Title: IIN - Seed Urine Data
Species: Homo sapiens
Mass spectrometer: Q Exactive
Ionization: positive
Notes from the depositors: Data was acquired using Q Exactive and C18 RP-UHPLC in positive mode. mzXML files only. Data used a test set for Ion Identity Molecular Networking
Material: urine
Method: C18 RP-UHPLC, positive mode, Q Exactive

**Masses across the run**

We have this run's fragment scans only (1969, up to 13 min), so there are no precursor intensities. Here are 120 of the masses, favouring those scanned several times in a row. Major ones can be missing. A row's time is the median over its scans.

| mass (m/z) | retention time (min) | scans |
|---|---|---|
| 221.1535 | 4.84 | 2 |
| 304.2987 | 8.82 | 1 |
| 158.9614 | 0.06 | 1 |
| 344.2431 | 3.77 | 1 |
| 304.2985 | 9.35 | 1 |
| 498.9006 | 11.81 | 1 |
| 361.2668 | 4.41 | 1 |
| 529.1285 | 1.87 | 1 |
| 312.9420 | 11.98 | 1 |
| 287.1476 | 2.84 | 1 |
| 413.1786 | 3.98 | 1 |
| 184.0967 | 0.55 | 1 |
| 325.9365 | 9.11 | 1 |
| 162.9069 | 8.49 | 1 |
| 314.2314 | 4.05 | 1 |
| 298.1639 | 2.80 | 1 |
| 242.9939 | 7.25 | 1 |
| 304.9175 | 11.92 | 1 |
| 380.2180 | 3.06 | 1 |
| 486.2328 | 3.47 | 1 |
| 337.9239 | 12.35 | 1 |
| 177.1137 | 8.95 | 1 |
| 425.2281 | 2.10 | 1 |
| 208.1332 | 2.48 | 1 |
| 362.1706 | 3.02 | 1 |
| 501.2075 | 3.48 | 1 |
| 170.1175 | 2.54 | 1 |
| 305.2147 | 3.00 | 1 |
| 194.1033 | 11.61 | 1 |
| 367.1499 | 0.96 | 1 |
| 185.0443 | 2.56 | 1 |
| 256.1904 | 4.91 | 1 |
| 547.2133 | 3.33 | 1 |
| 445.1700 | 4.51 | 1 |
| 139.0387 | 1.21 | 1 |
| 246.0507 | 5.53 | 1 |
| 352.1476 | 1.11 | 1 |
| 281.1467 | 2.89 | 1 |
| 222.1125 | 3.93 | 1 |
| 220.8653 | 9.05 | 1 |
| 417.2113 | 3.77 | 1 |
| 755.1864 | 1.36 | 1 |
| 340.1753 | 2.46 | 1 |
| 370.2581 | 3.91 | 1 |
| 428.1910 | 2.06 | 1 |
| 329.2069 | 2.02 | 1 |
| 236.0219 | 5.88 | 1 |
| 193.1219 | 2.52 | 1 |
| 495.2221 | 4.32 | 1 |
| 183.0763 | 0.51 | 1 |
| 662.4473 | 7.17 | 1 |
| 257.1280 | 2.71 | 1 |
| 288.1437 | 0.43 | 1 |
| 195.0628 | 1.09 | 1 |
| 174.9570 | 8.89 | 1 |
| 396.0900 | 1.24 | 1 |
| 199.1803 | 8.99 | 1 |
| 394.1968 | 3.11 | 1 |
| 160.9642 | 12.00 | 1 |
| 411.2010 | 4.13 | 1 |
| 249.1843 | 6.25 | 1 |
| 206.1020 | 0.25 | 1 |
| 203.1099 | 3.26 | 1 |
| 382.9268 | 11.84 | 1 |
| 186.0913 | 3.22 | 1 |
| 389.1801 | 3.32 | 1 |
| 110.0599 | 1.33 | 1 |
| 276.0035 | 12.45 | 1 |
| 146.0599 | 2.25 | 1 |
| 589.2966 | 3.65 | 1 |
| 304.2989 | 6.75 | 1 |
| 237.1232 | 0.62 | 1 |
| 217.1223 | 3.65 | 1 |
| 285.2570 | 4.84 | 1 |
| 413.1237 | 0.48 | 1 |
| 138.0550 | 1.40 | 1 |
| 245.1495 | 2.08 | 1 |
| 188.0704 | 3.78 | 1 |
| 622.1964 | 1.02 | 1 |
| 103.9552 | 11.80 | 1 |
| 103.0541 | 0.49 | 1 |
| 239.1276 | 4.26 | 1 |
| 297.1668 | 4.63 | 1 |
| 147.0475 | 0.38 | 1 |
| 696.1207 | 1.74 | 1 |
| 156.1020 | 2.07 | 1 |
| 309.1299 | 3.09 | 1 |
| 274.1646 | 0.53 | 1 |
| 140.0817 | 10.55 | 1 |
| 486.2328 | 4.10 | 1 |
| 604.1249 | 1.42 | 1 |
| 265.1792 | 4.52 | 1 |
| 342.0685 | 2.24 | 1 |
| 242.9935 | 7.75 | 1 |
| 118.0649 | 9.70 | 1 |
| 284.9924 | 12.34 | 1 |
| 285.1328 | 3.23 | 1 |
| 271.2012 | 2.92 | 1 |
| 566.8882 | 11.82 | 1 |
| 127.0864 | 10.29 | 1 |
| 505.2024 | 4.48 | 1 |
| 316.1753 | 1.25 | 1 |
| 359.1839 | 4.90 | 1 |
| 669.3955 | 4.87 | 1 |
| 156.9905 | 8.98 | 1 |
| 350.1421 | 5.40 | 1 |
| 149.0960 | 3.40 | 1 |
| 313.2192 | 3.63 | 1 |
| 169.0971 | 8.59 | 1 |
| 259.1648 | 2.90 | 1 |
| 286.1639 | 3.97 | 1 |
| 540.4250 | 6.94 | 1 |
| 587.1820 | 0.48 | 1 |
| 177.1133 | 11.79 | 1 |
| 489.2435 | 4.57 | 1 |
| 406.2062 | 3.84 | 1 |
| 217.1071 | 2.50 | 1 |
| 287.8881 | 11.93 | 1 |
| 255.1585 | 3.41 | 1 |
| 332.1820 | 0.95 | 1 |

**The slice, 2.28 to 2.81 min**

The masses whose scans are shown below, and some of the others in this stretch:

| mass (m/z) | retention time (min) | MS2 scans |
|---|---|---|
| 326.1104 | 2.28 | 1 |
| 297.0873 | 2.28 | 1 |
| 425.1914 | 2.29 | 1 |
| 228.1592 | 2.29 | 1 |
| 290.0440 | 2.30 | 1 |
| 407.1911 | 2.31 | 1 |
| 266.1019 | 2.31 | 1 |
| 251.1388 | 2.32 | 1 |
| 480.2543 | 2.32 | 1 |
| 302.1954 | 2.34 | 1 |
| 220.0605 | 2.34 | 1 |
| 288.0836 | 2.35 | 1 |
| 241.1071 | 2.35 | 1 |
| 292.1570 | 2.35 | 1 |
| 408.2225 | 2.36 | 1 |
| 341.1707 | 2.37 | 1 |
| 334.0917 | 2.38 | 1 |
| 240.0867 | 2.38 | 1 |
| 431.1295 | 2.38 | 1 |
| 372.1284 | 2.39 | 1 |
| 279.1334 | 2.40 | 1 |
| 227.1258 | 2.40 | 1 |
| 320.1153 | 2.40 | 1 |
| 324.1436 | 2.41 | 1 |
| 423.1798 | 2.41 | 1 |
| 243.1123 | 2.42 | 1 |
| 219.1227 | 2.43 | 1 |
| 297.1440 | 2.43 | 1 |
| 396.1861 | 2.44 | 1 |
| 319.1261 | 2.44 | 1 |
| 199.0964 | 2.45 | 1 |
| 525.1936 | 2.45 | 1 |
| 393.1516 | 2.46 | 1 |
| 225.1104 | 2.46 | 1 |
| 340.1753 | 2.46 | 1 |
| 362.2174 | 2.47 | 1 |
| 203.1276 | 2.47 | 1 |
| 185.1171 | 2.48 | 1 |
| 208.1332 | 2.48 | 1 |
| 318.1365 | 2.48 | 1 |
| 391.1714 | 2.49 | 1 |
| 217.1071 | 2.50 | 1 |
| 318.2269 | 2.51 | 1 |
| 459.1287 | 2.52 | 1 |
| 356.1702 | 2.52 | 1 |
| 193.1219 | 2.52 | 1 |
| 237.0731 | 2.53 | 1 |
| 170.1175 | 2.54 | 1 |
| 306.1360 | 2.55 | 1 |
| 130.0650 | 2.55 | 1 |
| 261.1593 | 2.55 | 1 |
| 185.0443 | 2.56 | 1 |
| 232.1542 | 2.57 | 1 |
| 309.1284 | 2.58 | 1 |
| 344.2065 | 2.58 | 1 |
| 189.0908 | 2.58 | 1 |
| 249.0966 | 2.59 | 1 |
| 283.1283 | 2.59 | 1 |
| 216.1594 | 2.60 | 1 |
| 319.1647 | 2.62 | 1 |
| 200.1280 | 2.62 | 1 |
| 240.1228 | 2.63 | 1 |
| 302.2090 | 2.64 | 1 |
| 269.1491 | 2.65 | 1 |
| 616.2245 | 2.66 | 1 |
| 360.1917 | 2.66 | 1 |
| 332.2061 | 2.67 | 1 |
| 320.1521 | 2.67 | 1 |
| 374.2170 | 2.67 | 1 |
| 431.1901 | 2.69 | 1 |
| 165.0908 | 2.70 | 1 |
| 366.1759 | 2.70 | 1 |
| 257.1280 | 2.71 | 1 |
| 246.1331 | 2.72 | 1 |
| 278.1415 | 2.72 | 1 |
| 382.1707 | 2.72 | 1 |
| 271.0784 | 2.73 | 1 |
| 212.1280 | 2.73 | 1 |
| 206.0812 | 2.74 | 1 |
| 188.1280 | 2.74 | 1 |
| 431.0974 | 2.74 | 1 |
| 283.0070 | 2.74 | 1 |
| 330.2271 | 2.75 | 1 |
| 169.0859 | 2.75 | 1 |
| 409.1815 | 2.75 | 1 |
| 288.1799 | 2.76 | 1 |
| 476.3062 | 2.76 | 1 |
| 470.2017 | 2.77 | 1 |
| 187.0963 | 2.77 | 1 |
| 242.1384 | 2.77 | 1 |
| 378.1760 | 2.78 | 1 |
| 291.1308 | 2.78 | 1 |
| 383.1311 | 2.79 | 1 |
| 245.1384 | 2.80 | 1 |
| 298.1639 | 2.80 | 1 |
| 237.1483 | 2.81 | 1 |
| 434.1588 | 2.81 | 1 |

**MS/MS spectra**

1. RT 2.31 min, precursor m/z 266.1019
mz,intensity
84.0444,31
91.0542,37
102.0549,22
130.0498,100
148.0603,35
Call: [M+H]+, C13H15NO5, O=C(O)CCC(NC(=O)Cc1ccccc1)C(=O)O, N-Phenylacetylglutamic acid [level 2]. Class: Organic acids and derivatives > Carboxylic acids and derivatives.
Fragment ions:
  84.0444: C4H6NO+
  91.0542: C7H7+ benzyl/tropylium
  102.0549: C4H8NO2+
  130.0498: C5H8NO3+
  148.0603: C5H10NO4+ (*NC(CCC(=O)O)C(=O)O)

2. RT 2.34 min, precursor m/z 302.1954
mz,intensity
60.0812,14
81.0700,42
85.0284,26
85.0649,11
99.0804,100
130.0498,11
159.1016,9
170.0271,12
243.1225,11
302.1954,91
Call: Ion C15H28NO5+, likely [M+H]+ of C15H27NO5; structure open. Likely class: Fatty Acyls.
Fragment ions:
  60.0812: C3H10N+
  81.0700: C6H9+
  85.0284: C4H5O2+
  85.0649: C5H9O+
  99.0804: C6H11O+
  130.0498: C5H8NO3+
  159.1016: C8H15O3+
  243.1225: C12H19O5+ (C3H9N lost)
  302.1954: precursor

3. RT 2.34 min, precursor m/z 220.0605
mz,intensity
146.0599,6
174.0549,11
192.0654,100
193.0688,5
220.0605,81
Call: Tentatively 4-hydroxy-8-methoxyquinoline-2-carboxylic acid, COc1cccc2c(O)cc(C(=O)O)nc12 (C11H9NO4, [M+H]+). Likely class: Quinolines and derivatives.
Fragment ions:
  146.0599: C9H8NO+ (C2H2O3 lost)
  174.0549: C10H8NO2+ (CH2O2 lost)
  192.0654: C10H10NO3+ (CO lost)
  220.0605: precursor
Candidates for C11H9NO4 [M+H]+, with the chance of each:
  4-hydroxy-8-methoxyquinoline-2-carboxylic acid, COc1cccc2c(O)cc(C(=O)O)nc12: 0.56
  something else: 0.44

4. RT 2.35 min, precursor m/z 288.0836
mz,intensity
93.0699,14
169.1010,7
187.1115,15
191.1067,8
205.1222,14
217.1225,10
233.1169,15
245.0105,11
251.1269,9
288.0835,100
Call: Appears at about the same time as scan 1, and the two masses fit one molecule, C13H15NO5, as [M+H]+ there and [M+Na]+ here. So this ion is probably C13H15NNaO5+.

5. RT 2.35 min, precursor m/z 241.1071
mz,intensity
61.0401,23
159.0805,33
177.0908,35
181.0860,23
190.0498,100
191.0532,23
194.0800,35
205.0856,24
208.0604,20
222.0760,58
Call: Best ion formula, uncertain: C12H17O5+.

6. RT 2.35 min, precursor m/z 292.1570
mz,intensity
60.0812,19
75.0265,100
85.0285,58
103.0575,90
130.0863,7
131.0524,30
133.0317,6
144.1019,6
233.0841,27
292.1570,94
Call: Best ion formula, uncertain: C13H26NO4S+.
Fragment ions:
  60.0812: C3H10N+
  75.0265: C3H7S+
  85.0285: C4H5O2+
  103.0575: C5H11S+
  130.0863: C6H12NO2+
  131.0524: C6H11OS+
  133.0317: C5H9O2S+
  144.1019: C7H14NO2+
  233.0841: C10H17O4S+ (C3H9N lost)
  292.1570: precursor

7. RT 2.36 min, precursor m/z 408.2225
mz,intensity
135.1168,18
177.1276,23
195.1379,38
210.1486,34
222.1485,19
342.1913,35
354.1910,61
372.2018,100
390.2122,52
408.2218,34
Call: Ion C18H34NO9+, likely [M+H]+ of C18H33NO9; structure open.
Fragment ions:
  135.1168: C10H15+
  177.1276: C12H17O+
  195.1379: C12H19O2+
  210.1486: C12H20NO2+
  222.1485: C13H20NO2+
  342.1913: C17H28NO6+
  354.1910: C18H28NO6+ (3 H2O lost)
  372.2018: C18H30NO7+ (2 H2O lost)
  390.2122: C18H32NO8+ (H2O lost)
  408.2218: precursor

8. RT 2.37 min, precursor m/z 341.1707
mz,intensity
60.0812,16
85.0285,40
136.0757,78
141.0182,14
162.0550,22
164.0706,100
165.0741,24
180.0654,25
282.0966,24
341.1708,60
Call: Best ion formula, uncertain: C16H25N2O6+.
Fragment ions:
  60.0812: C3H10N+
  85.0285: C4H5O2+
  136.0757: C8H10NO+
  141.0182: C6H5O4+
  162.0550: C9H8NO2+
  164.0706: C9H10NO2+
  180.0654: C9H10NO3+
  282.0966: C13H16NO6+ (C3H9N lost)
  341.1708: precursor

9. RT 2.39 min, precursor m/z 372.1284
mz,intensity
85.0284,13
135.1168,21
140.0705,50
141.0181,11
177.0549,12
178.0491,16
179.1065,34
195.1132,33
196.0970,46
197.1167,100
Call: Best ion formula, uncertain: C16H22NO9+.
Fragment ions:
  85.0284: C4H5O2+
  135.1168: C10H15+
  140.0705: C7H10NO2+
  141.0181: C6H5O4+
  177.0549: C10H9O3+
  178.0491: C9H8NO3+
  179.1065: C11H15O2+
  196.0970: C10H14NO3+
  197.1167: C11H17O3+

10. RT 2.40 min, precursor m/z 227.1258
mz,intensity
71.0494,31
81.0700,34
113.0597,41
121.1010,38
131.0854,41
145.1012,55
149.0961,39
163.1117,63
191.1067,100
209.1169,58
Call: Small ions: 163.1117 C11H15O+, 121.1010 C9H13+, 113.0597 C6H9O2+, 71.0494 C4H7O+. No formula scored well. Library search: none.

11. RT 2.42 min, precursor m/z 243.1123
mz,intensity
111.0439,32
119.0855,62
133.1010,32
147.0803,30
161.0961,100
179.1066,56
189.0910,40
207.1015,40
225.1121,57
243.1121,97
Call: Best ion formula, uncertain: C14H15N2O2+.
Fragment ions:
  111.0439: C6H7O2+
  119.0855: C9H11+
  133.1010: C10H13+
  147.0803: C10H11O+ (C4H4N2O lost)
  161.0961: C11H13O+ (C3H2N2O lost)
  189.0910: C12H13O2+ (C2H2N2 lost)
  243.1121: precursor

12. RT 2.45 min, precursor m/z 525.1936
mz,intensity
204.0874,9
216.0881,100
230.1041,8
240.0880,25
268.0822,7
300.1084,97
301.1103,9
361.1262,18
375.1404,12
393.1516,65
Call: Tentatively COC(=O)NC(C(=O)OC)C(O)Cc1c(C)nc2n(C)c3c(ncn3C3OC(CO)C(O)C3O)c(=O)n12 (C21H28N6O10, [M+H]+). Likely class: Purine nucleosides.
Fragment ions:
  216.0881: C10H10N5O+
  230.1041: C11H12N5O+
  240.0880: C12H10N5O+
  361.1262: C15H17N6O5+
  393.1516: C16H21N6O6+
Candidates for C21H28N6O10 [M+H]+, with the chance of each:
  COC(=O)NC(C(=O)OC)C(O)Cc1c(C)nc2n(C)c3c(ncn3C3OC(CO)C(O)C3O)c(=O)n12: 0.59
  something else: 0.41

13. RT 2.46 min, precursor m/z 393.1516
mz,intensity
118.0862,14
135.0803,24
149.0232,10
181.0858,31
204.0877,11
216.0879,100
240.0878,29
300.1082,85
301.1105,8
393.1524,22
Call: Tentatively COC(=O)NC(C(=O)OC)C(O)Cc1c(C)nc2n(C)c3nc[nH]c3c(=O)n12 (C16H20N6O6, [M+H]+). A better scan would help confirm this.
Fragment ions:
  118.0862: C5H12NO2+
  135.0803: C9H11O+
  149.0232: C8H5O3+
  181.0858: C10H13O3+
  204.0877: C9H10N5O+
  216.0879: C10H10N5O+
  240.0878: C12H10N5O+
  300.1082: C14H14N5O3+ (C2H7NO3 lost)
  393.1524: precursor
Candidates for C16H20N6O6 [M+H]+, with the chance of each:
  COC(=O)NC(C(=O)OC)C(O)Cc1c(C)nc2n(C)c3nc[nH]c3c(=O)n12: 0.61
  something else: 0.39

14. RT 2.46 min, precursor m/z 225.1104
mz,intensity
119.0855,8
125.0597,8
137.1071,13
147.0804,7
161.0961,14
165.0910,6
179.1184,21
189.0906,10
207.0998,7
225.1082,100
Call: The ion is C10H18NaO4+. Another ion of the same compound would help confirm this.

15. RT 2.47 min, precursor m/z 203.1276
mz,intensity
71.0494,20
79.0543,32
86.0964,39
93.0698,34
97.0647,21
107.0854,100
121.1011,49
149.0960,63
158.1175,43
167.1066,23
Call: Losses from the precursor: 2 H2O to 167.1066, 3 H2O to 149.0960. Small ions: 158.1175 C8H16NO2+, 97.0647 C6H9O+, 86.0964 C5H12N+, 71.0494 C4H7O+. Commonly read as 86.0964 (leucine or isoleucine immonium), though other structures fit. No formula scored well. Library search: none.

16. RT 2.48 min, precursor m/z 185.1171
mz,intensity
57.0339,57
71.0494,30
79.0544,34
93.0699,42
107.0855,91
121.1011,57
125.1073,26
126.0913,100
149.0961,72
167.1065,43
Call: Ion C10H17O3+, likely [M+H]+ of C10H16O3; structure open.
Fragment ions:
  57.0339: C3H5O+
  71.0494: C4H7O+
  79.0544: C6H7+
  93.0699: C7H9+ (C3H8O3 lost)
  107.0855: C8H11+ (C2H6O3 lost)
  121.1011: C9H13+ (CH2O2 + H2O lost)
  149.0961: C10H13O+ (2 H2O lost)
  167.1065: C10H15O2+ (H2O lost)

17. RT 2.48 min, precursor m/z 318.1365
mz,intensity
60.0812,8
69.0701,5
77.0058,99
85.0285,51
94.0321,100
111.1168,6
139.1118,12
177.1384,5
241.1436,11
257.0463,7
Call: Best ion formula, uncertain: C14H24NO5S+. Another ion of the same compound would help confirm this.
Fragment ions:
  60.0812: C3H10N+
  69.0701: C5H9+
  77.0058: C2H5OS+
  85.0285: C4H5O2+
  94.0321: C2H8NOS+
  111.1168: C8H15+
  139.1118: C9H15O+
  241.1436: C13H21O4+ (CH3NOS lost)

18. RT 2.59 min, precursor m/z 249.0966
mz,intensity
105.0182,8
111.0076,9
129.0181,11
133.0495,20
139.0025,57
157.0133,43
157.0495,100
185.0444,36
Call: Ion C10H17O7+, likely [M+H]+ of C10H16O7; structure open. Likely class: Carboxylic acids and derivatives.
Fragment ions:
  105.0182: C3H5O4+
  111.0076: C5H3O3+
  129.0181: C5H5O4+
  133.0495: C5H9O4+
  157.0495: C7H9O4+ (C3H8O3 lost)
  185.0444: C8H9O5+

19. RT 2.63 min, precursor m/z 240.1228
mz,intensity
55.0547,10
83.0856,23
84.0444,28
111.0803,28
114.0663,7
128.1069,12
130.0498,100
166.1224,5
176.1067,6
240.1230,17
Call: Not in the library, but it fragments like a known compound (CCCCC=CC(=O)NC(CCC(N)=O)C(=O)O) offset by -17.0265 = -H3N. That gives C12H18NO4+. The scaffold is a hypothesis.
Fragment ions:
  55.0547: C4H7+
  83.0856: C6H11+
  84.0444: C4H6NO+
  111.0803: C7H11O+
  128.1069: C7H14NO+
  130.0498: C5H8NO3+
  166.1224: C10H16NO+ (C2H2O3 lost)
  240.1230: precursor

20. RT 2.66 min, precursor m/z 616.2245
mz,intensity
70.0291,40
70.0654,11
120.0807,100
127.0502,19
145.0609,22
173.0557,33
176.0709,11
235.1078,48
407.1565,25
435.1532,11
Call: Ion C28H34N5O11+, likely [M+H]+ of C28H33N5O11; structure open. Likely class: Polypeptides.
Fragment ions:
  70.0291: C3H4NO+
  70.0654: C4H8N+
  120.0807: C8H10N+
  127.0502: C5H7N2O2+
  145.0609: C5H9N2O3+
  173.0557: C6H9N2O4+
  176.0709: C10H10NO2+
  235.1078: C12H15N2O3+
Candidates for C28H33N5O11 [M+H]+, with the chance of each:
  NC(CC(=O)O)C(=O)NCC(=O)NC(CC(=O)O)C(=O)NC(Cc1ccccc1)C(=O)NC(Cc1ccc(O)cc1)C(=O)O (in silico): 0.21
  something else: 0.79

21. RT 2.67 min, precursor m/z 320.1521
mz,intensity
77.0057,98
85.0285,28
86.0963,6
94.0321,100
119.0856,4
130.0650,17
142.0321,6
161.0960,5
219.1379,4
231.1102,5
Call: Best ion formula, uncertain: C14H26NO5S+. Another ion of the same compound would help confirm this.
Fragment ions:
  77.0057: C2H5OS+
  85.0285: C4H5O2+
  86.0963: C5H12N+
  94.0321: C2H8NOS+
  119.0856: C9H11+
  130.0650: C9H8N+
  142.0321: C6H8NOS+
  161.0960: C11H13O+
  219.1379: C14H19O2+

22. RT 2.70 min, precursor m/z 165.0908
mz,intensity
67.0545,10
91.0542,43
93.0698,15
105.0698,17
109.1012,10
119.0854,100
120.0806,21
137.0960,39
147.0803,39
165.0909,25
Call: Level 4: C10H13O2+.
Fragment ions:
  67.0545: C5H7+ (C5H6O2 lost)
  91.0542: C7H7+ (C3H6O2 lost)
  93.0698: C7H9+ (C3H4O2 lost)
  105.0698: C8H9+ (C2H4O2 lost)
  109.1012: C8H13+ (C2O2 lost)
  119.0854: C9H11+ (CH2O2 lost)
  137.0960: C9H13O+ (CO lost)
  147.0803: C10H11O+ (H2O lost)
  165.0909: precursor

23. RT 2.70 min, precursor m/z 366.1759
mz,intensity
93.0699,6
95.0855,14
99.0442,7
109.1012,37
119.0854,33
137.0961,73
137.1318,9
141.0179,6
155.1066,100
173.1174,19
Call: Ion C15H28NO9+, likely [M+NH4]+ of C15H24O9; structure open.
Fragment ions:
  93.0699: C7H9+
  95.0855: C7H11+
  99.0442: C5H7O2+
  109.1012: C8H13+
  119.0854: C9H11+
  137.0961: C9H13O+
  137.1318: C10H17+
  141.0179: C6H5O4+
  155.1066: C9H15O2+
  173.1174: C9H17O3+

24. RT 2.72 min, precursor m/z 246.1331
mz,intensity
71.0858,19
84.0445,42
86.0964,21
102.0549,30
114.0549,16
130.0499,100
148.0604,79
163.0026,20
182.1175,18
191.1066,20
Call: Glu-C6:0, C11H19NO5, [M+H]+, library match (level 2). SMILES CCCCCC(=O)NC(CCC(=O)O)C(=O)O.
Fragment ions:
  71.0858: C5H11+ (*CCCCC)
  84.0445: C4H6NO+
  86.0964: C5H12N+
  102.0549: C4H8NO2+
  114.0549: C5H8NO2+
  130.0499: C5H8NO3+
  148.0604: C5H10NO4+ (*NC(CCC(=O)O)C(=O)O)
  182.1175: C10H16NO2+ (CH2O2 + H2O lost)

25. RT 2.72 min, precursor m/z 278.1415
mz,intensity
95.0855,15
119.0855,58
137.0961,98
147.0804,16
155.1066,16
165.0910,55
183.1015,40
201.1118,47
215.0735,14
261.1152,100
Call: The ion is C12H24NO4S+.
Fragment ions:
  95.0855: C7H11+
  119.0855: C9H11+
  137.0961: C9H13O+
  147.0804: C10H11O+
  155.1066: C9H15O2+
  165.0910: C10H13O2+
  183.1015: C10H15O3+
  201.1118: C10H17O4+ (C2H7NS lost)
  215.0735: C10H15O3S+
  261.1152: C12H21O4S+ (NH3 lost)

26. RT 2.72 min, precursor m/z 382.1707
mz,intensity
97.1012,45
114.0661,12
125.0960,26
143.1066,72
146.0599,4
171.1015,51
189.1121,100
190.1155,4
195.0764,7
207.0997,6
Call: Ion C15H28NO10+, likely [M+NH4]+ of C15H24O10; structure open.
Fragment ions:
  97.1012: C7H13+
  125.0960: C8H13O+
  143.1066: C8H15O2+
  171.1015: C9H15O3+
  189.1121: C9H17O4+

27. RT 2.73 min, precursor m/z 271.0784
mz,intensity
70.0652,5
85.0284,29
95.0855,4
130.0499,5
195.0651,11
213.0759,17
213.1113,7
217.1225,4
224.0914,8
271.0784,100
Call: Small ions: 130.0499 C5H8NO3+, 85.0284 C4H5O2+, 70.0652 C4H8N+. Commonly read as 70.0652 (proline immonium), though other structures fit. No formula scored well. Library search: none.

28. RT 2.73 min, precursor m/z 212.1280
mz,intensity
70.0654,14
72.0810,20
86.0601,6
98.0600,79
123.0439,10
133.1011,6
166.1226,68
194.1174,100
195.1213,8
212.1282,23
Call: Ion C11H18NO3+, likely [M+H]+ of C11H17NO3; structure open.
Fragment ions:
  70.0654: C4H8N+
  72.0810: C4H10N+
  86.0601: C4H8NO+
  98.0600: C5H8NO+
  123.0439: C7H7O2+ (C4H11NO lost)
  133.1011: C10H13+ (CH5NO3 lost)
  166.1226: C10H16NO+ (CH2O2 lost)
  194.1174: C11H16NO2+ (H2O lost)
  212.1282: precursor

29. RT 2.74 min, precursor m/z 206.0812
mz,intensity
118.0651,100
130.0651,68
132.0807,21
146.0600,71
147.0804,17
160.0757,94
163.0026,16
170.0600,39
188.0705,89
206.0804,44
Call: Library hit: Indolelactic acid; C11H11NO3; [M+H]+; O=C(O)C(O)Cc1c[nH]c2ccccc12. Compound class: Organoheterocyclic compounds / Indoles and derivatives.
Fragment ions:
  118.0651: C8H8N+ (*c1c[nH]c2ccccc12)
  130.0651: C9H8N+ indolylmethyl (quinolinium)
  132.0807: C9H10N+ (*Cc1c[nH]c2ccccc12)
  146.0600: C9H8NO+ (C2H4O2 lost)
  160.0757: C10H10NO+ (CH2O2 lost)
  170.0600: C11H8NO+ (2 H2O lost)
  188.0705: C11H10NO2+ (H2O lost)
  206.0804: precursor

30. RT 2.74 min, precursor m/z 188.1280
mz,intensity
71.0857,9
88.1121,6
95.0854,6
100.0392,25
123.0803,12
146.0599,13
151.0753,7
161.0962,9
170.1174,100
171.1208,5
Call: Ion C9H18NO3+, likely [M+H]+ of C9H17NO3; structure open.
Fragment ions:
  71.0857: C5H11+
  88.1121: C5H14N+
  95.0854: C7H11+ (C2H7NO3 lost)
  100.0392: C4H6NO2+ (C5H12O lost)
  123.0803: C8H11O+
  170.1174: C9H16NO2+ (H2O lost)

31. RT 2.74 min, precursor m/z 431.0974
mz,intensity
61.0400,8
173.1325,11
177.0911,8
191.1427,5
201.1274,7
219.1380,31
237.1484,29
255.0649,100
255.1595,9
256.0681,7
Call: Ion C21H19O10+, likely [M+H]+ of C21H18O10; structure open.
Fragment ions:
  177.0911: C11H13O2+
  255.0649: C15H11O4+

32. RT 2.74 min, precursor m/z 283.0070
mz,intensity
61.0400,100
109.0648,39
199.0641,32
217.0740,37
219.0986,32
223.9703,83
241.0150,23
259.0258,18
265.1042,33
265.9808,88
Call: Ion C11H12BrN2O2+, likely [M+H]+ of C11H11BrN2O2; structure open.
Fragment ions:
  109.0648: C7H9O+
  223.9703: C9H7BrNO+ (C2H5NO lost)
  265.9808: C11H9BrNO2+ (NH3 lost)
Candidates for C11H11BrN2O2 [M+H]+, with the chance of each:
  5-Bromo-tryptophan, NC(Cc1c[nH]c2ccc(Br)cc12)C(=O)O: 0.26
  2-amino-3-(6-bromo-1H-indol-3-yl)propanoic acid, NC(Cc1c[nH]c2cc(Br)ccc12)C(=O)O: 0.05
  something else: 0.69

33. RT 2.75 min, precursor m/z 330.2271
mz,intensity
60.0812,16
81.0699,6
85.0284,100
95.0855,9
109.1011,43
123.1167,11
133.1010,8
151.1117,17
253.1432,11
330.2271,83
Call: [M+H]+ of CAR 10:1;O, C17H31NO5 (rule-based lipid annotation).
Fragment ions:
  60.0812: C3H10N+
  81.0699: C6H9+
  85.0284: C4H5O2+
  95.0855: C7H11+
  109.1011: C8H13+
  123.1167: C9H15+
  133.1010: C10H13+
  151.1117: C10H15O+
  253.1432: C14H21O4+
  330.2271: precursor

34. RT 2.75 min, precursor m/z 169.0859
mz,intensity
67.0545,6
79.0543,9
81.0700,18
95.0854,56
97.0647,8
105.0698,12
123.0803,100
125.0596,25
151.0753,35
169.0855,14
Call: The ion is C9H13O3+.
Fragment ions:
  67.0545: C5H7+
  79.0543: C6H7+ (C3H6O3 lost)
  81.0700: C6H9+ (C3H4O3 lost)
  95.0854: C7H11+ (C2H2O3 lost)
  97.0647: C6H9O+ (C3H4O2 lost)
  105.0698: C8H9+ (CH2O2 + H2O lost)
  123.0803: C8H11O+ (CH2O2 lost)
  125.0596: C7H9O2+ (C2H4O lost)
  151.0753: C9H11O2+ (H2O lost)
  169.0855: precursor

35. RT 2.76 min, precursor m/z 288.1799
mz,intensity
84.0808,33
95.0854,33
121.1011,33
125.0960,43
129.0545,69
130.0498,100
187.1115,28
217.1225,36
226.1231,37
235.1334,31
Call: The ion is C14H26NO5+.
Fragment ions:
  95.0854: C7H11+
  121.1011: C9H13+
  125.0960: C8H13O+
  129.0545: C6H9O3+
  187.1115: C13H15O+
  217.1225: C14H17O2+
  235.1334: C14H19O3+ (2 H2O + NH3 lost)

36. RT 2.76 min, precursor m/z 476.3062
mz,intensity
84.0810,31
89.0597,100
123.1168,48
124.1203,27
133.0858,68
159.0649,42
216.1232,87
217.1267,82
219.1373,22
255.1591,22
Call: Best ion formula, uncertain: C20H46NO11+. Likely class: Organooxygen compounds.
Fragment ions:
  89.0597: C4H9O2+
  123.1168: C9H15+
  133.0858: C6H13O3+
  159.0649: C7H11O4+
  216.1232: C10H18NO4+
  219.1373: C14H19O2+
  255.1591: C14H23O4+

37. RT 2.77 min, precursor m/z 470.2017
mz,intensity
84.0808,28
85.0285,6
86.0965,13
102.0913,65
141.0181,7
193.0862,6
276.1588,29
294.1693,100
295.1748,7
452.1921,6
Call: Best ion formula, uncertain: C22H32NO10+.
Fragment ions:
  84.0808: C5H10N+
  85.0285: C4H5O2+
  86.0965: C5H12N+
  102.0913: C5H12NO+
  141.0181: C6H5O4+
  193.0862: C11H13O3+
  276.1588: C16H22NO3+
  294.1693: C16H24NO4+
  452.1921: C22H30NO9+ (H2O lost)

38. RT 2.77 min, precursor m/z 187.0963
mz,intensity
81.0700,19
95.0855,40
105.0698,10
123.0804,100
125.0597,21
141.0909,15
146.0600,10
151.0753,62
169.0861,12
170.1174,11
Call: The ion is C9H15O4+.
Fragment ions:
  81.0700: C6H9+
  95.0855: C7H11+ (C2H4O4 lost)
  105.0698: C8H9+
  123.0804: C8H11O+ (CH2O2 + H2O lost)
  125.0597: C7H9O2+ (C2H6O2 lost)
  141.0909: C8H13O2+ (CH2O2 lost)
  151.0753: C9H11O2+ (2 H2O lost)
  169.0861: C9H13O3+ (H2O lost)

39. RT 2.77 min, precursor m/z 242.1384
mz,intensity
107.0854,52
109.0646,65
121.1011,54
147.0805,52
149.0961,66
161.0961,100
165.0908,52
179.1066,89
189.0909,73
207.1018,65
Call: The ion is C12H20NO4+.
Fragment ions:
  107.0854: C8H11+
  109.0646: C7H9O+
  121.1011: C9H13+
  147.0805: C10H11O+
  149.0961: C10H13O+ (C2H7NO3 lost)
  161.0961: C11H13O+
  165.0908: C10H13O2+ (C2H7NO2 lost)
  179.1066: C11H15O2+ (CH5NO2 lost)
  189.0909: C12H13O2+ (2 H2O + NH3 lost)
  207.1018: C12H15O3+ (H2O + NH3 lost)

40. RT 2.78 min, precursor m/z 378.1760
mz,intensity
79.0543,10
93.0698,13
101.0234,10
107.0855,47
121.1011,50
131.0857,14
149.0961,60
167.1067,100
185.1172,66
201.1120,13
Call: Ion C16H28NO9+, likely [M+NH4]+ of C16H24O9; structure open.
Fragment ions:
  79.0543: C6H7+
  93.0698: C7H9+
  101.0234: C4H5O3+
  107.0855: C8H11+
  121.1011: C9H13+
  131.0857: C10H11+
  149.0961: C10H13O+
  167.1067: C10H15O2+
  185.1172: C10H17O3+
  201.1120: C10H17O4+

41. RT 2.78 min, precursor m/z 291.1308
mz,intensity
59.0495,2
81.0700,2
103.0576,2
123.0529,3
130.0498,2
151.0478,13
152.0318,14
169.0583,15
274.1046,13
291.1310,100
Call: Ion C13H20N2NaO4+, likely [M+Na]+ of C13H20N2O4; structure open. Likely class: Carboxylic acids and derivatives.
Fragment ions:
  59.0495: C3H7O+
  81.0700: C6H9+
  123.0529: C4H8N2NaO+
  130.0498: C5H8NO3+
  151.0478: C5H8N2NaO2+
  152.0318: C5H7NNaO3+
  169.0583: C5H10N2NaO3+
  274.1046: C13H17NNaO4+ (NH3 lost)
  291.1310: precursor

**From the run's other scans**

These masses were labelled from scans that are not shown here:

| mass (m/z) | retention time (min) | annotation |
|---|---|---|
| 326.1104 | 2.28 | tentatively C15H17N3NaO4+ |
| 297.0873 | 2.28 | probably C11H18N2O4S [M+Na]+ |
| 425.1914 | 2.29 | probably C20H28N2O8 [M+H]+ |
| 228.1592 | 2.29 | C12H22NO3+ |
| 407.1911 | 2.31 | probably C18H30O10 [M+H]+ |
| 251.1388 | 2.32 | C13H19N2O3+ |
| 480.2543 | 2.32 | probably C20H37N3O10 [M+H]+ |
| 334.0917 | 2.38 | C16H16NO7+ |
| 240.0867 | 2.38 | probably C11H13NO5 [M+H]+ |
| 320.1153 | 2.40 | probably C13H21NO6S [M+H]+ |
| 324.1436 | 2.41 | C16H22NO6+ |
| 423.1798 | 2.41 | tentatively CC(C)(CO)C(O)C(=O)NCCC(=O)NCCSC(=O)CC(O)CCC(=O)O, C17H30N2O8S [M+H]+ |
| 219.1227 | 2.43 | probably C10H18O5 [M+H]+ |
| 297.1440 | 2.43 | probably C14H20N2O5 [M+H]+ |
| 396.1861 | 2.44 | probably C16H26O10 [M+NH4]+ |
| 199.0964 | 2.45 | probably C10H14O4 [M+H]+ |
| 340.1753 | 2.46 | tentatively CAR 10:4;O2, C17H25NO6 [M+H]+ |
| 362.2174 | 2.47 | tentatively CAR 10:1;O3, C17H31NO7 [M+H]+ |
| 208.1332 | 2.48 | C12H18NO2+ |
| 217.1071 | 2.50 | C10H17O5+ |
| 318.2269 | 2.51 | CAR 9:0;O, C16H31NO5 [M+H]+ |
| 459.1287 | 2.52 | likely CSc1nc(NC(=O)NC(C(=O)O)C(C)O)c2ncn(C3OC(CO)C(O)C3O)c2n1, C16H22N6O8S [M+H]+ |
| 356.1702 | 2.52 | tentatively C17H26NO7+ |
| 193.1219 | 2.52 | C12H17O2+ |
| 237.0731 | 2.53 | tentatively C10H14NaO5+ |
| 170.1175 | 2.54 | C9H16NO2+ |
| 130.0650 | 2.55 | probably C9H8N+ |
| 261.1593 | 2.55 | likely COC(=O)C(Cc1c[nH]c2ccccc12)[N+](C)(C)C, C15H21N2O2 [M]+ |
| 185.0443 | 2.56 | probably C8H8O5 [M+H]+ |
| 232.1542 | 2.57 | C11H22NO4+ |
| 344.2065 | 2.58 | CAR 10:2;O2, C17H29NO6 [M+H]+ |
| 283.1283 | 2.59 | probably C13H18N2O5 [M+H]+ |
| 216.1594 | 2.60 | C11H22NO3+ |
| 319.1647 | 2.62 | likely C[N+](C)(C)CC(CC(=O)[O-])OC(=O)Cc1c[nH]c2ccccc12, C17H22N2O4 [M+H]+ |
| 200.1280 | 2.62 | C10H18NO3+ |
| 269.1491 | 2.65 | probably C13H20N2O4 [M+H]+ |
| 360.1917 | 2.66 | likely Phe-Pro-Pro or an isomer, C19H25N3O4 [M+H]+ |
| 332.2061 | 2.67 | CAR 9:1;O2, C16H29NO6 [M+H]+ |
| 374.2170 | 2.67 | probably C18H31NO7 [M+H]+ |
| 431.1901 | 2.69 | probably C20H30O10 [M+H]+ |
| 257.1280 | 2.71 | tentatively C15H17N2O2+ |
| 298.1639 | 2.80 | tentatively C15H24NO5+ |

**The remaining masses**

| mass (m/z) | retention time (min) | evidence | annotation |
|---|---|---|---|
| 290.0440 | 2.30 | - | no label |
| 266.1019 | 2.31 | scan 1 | putatively N-Phenylacetylglutamic acid, C13H15NO5 [M+H]+ |
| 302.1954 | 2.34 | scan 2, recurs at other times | probably C15H27NO5 [M+H]+ (perhaps background, or a peak's tail) |
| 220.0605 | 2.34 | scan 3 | tentatively 4-hydroxy-8-methoxyquinoline-2-carboxylic acid, C11H9NO4 [M+H]+ |
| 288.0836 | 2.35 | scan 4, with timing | probably [M+Na]+ of the molecule that gives 266.1019 (putatively N-Phenylacetylglutamic acid) |
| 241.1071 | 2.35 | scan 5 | tentatively C12H17O5+ |
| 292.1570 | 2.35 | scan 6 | tentatively C13H26NO4S+ |
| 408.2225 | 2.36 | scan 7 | probably C18H33NO9 [M+H]+ |
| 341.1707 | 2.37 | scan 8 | tentatively C16H25N2O6+ |
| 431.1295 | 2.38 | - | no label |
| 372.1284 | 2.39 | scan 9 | tentatively C16H22NO9+ |
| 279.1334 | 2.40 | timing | probably [M+H-H2O]+ of the molecule that gives 297.1440 (C14H20N2O5) |
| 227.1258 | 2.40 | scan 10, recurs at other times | no label (perhaps background, or a peak's tail) |
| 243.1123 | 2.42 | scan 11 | tentatively C14H15N2O2+ |
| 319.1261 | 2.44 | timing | probably [M+Na]+ of the molecule that gives 297.1440 (C14H20N2O5) |
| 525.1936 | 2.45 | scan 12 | tentatively COC(=O)NC(C(=O)OC)C(O)Cc1c(C)nc2n(C)c3c(ncn3C3OC(CO)C(O)C3O)c(=O)n12, C21H28N6O10 [M+H]+ |
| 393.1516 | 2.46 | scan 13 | tentatively COC(=O)NC(C(=O)OC)C(O)Cc1c(C)nc2n(C)c3nc[nH]c3c(=O)n12, C16H20N6O6 [M+H]+ |
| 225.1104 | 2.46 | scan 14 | probably C10H18NaO4+ |
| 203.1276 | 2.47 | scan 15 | no label |
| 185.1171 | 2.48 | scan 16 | probably C10H16O3 [M+H]+ |
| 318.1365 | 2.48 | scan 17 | tentatively C14H24NO5S+ |
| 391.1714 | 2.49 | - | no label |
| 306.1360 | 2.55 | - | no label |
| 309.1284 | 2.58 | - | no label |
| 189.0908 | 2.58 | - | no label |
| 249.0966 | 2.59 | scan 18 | probably C10H16O7 [M+H]+ |
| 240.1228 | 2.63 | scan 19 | C12H18NO4+ |
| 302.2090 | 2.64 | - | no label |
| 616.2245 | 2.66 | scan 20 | probably C28H33N5O11 [M+H]+ |
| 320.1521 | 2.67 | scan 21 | tentatively C14H26NO5S+ |
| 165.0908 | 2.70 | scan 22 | C10H13O2+ |
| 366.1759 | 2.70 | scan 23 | probably C15H24O9 [M+NH4]+ |
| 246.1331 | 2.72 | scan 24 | putatively Glu-C6:0, C11H19NO5 [M+H]+ |
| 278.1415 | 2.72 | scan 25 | C12H24NO4S+ |
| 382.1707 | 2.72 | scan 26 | probably C15H24O10 [M+NH4]+ |
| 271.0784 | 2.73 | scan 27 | no label |
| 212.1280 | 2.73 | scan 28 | probably C11H17NO3 [M+H]+ |
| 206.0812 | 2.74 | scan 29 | putatively Indolelactic acid, C11H11NO3 [M+H]+ |
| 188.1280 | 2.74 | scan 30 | probably C9H17NO3 [M+H]+ |
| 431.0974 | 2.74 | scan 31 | probably C21H18O10 [M+H]+ |
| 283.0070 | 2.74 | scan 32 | probably C11H11BrN2O2 [M+H]+ |
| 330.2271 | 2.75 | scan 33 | CAR 10:1;O, C17H31NO5 [M+H]+ |
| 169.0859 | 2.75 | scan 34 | C9H13O3+ |
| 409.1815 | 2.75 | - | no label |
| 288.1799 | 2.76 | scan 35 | C14H26NO5+ |
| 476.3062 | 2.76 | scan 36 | tentatively C20H46NO11+ |
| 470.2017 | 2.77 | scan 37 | tentatively C22H32NO10+ |
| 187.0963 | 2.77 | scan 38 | C9H15O4+ |
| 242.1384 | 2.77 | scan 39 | C12H20NO4+ |
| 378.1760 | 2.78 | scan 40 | probably C16H24O9 [M+NH4]+ |
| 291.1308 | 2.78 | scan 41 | probably C13H20N2O4 [M+Na]+ |
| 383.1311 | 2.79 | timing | probably [M+Na]+ of the molecule that gives 378.1760 (C16H24O9) |
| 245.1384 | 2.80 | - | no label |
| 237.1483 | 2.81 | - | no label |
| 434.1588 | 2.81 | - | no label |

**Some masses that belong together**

- At 2.31 min, 2 masses probably come from one molecule, putatively N-Phenylacetylglutamic acid (C13H15NO5): 266.1019 [M+H]+ and 288.0836 [M+Na]+.
- At 2.43 min, 3 masses probably come from one molecule, C14H20N2O5: 297.1440 [M+H]+, 319.1261 [M+Na]+ and 279.1334 [M+H-H2O]+.
- At 2.78 min, 2 masses probably come from one molecule, C16H24O9: 378.1760 [M+NH4]+ and 383.1311 [M+Na]+.